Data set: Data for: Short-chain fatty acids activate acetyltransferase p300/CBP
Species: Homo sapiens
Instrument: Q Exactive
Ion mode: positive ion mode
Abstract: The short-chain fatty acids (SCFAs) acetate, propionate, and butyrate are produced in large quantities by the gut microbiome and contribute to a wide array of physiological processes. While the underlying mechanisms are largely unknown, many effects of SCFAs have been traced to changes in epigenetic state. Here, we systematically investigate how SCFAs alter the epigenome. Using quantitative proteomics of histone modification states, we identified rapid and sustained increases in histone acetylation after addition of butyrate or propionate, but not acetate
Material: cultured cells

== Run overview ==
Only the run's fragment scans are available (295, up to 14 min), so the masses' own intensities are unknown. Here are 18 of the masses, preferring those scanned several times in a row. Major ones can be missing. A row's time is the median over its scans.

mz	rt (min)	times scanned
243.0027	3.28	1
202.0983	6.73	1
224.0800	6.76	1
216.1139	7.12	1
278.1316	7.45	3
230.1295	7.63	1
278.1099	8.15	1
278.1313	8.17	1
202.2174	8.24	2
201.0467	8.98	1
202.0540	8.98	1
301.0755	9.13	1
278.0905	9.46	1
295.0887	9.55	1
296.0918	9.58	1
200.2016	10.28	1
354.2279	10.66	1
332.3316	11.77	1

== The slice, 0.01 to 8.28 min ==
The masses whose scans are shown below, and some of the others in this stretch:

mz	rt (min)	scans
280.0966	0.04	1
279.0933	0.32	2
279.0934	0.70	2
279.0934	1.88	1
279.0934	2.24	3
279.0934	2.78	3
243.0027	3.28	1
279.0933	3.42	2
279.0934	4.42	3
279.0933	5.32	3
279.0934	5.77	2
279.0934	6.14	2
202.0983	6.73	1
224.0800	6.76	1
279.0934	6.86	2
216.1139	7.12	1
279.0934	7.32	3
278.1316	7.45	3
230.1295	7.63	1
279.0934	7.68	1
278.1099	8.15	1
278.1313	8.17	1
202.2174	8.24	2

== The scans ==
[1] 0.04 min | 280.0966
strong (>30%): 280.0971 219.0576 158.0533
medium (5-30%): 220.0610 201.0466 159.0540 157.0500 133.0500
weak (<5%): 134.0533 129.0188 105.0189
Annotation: Ion formula probably C18H16OP+. What was isolated is the M+1 isotope of that ion.

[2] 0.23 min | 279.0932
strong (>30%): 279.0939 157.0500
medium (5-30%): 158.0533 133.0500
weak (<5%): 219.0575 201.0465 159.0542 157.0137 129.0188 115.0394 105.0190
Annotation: Ion formula probably C18H16OP+.

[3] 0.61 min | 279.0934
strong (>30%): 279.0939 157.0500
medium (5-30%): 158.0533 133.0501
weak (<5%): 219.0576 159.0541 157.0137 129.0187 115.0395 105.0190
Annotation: Ion formula probably C18H16OP+. Much of the strong signal is not assigned to this ion.

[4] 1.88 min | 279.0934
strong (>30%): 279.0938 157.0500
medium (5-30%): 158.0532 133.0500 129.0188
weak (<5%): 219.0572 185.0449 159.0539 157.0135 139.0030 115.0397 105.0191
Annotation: Ion formula probably C18H16OP+. Much of the strong signal is not assigned to this ion.

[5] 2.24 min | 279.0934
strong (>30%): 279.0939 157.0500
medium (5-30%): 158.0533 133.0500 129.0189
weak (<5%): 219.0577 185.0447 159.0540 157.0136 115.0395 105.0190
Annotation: Ion formula probably C18H16OP+. Much of the strong signal is not assigned to this ion.

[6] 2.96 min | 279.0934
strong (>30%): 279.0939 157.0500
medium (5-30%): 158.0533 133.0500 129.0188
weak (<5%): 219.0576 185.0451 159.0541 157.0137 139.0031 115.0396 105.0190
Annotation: Ion formula probably C18H16OP+. Much of the strong signal is not assigned to this ion.

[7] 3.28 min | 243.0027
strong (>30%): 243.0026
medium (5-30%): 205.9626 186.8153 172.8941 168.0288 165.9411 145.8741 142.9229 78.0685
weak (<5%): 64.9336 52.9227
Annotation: Likely inorganic or metal-containing ion.

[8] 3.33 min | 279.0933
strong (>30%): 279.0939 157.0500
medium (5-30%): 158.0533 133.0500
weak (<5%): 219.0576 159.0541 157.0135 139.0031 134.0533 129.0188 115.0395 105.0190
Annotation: Ion formula probably C18H16OP+. Much of the strong signal is not assigned to this ion.

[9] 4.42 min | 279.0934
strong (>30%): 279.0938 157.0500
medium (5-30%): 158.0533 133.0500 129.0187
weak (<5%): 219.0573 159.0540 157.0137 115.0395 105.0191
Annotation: Ion formula probably C18H16OP+. Much of the strong signal is not assigned to this ion.

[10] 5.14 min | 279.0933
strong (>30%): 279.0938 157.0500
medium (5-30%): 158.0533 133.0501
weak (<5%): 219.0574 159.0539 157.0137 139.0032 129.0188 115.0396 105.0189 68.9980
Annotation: Ion formula probably C18H16OP+. Much of the strong signal is not assigned to this ion.

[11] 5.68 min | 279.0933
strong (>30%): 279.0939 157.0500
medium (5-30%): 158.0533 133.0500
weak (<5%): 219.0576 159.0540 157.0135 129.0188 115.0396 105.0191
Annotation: Ion formula probably C18H16OP+. Much of the strong signal is not assigned to this ion.

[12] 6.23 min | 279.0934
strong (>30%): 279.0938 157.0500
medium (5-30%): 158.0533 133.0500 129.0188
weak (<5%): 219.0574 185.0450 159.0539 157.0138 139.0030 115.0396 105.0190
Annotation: Ion formula probably C18H16OP+. Much of the strong signal is not assigned to this ion.

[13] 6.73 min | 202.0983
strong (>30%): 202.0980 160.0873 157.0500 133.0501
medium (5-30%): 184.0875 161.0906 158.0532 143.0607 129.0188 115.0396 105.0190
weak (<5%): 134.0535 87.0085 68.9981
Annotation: Mass differences fit H2O to 184.0875, C2H2O to 160.0873. Fragments with one fitting formula: 160.0873 C9H10N3+, 143.0607 C9H7N2+. No formula scored well. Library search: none.

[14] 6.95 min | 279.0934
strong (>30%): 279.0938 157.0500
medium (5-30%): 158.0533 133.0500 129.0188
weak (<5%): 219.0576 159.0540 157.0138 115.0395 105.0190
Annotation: Ion formula probably C18H16OP+. Much of the strong signal is not assigned to this ion.

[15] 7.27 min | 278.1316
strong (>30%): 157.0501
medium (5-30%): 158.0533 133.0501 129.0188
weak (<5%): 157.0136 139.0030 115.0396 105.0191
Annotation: Likely Triethyl citrate, CCOC(=O)CC(O)(CC(=O)OCC)C(=O)OCC (C12H20O7, [M+H]+). What was isolated is the M+1 isotope of that ion.

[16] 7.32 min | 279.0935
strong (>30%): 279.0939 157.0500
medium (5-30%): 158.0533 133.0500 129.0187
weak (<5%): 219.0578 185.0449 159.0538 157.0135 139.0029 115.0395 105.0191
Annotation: Ion formula probably C18H16OP+. Much of the strong signal is not assigned to this ion.

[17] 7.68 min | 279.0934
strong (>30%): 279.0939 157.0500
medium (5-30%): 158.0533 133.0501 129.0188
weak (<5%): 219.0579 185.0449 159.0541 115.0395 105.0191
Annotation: Ion formula probably C18H16OP+. Much of the strong signal is not assigned to this ion.

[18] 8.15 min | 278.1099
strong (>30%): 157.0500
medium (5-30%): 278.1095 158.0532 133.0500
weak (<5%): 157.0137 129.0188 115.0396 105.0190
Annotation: No formula scored well. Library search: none.

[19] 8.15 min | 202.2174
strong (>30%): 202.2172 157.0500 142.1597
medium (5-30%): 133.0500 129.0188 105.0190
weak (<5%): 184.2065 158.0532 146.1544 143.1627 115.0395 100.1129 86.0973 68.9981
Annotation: Ion C12H28NO+, likely [M+H]+ of C12H27NO; structure open.

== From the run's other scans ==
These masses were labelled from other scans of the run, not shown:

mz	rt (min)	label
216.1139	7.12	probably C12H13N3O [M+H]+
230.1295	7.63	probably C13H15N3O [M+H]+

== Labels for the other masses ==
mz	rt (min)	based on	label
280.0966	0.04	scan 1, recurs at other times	perhaps an isotope peak of C18H16OP+ (perhaps background, or a peak's tail)
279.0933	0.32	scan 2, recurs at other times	tentatively C18H16OP+ (perhaps background, or a peak's tail)
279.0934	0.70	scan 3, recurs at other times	tentatively C18H16OP+ (the spectrum may be mixed) (perhaps background, or a peak's tail)
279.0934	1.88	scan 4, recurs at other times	tentatively C18H16OP+ (the spectrum may be mixed) (perhaps background, or a peak's tail)
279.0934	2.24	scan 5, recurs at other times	tentatively C18H16OP+ (the spectrum may be mixed) (perhaps background, or a peak's tail)
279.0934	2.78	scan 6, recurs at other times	tentatively C18H16OP+ (the spectrum may be mixed) (perhaps background, or a peak's tail)
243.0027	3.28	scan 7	probably an inorganic or metal-containing ion
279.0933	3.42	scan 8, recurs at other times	tentatively C18H16OP+ (the spectrum may be mixed) (perhaps background, or a peak's tail)
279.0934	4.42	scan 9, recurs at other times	tentatively C18H16OP+ (the spectrum may be mixed) (perhaps background, or a peak's tail)
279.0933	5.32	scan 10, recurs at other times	tentatively C18H16OP+ (the spectrum may be mixed) (perhaps background, or a peak's tail)
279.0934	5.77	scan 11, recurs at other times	tentatively C18H16OP+ (the spectrum may be mixed) (perhaps background, or a peak's tail)
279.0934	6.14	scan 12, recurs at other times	tentatively C18H16OP+ (the spectrum may be mixed) (perhaps background, or a peak's tail)
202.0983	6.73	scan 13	unknown
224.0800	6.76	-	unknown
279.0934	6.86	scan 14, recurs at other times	tentatively C18H16OP+ (the spectrum may be mixed) (perhaps background, or a peak's tail)
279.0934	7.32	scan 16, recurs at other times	tentatively C18H16OP+ (the spectrum may be mixed) (perhaps background, or a peak's tail)
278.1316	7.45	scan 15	perhaps an isotope peak of C12H21O7+
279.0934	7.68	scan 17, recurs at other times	tentatively C18H16OP+ (the spectrum may be mixed) (perhaps background, or a peak's tail)
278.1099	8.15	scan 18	unknown
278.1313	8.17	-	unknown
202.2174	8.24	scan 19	probably C12H27NO [M+H]+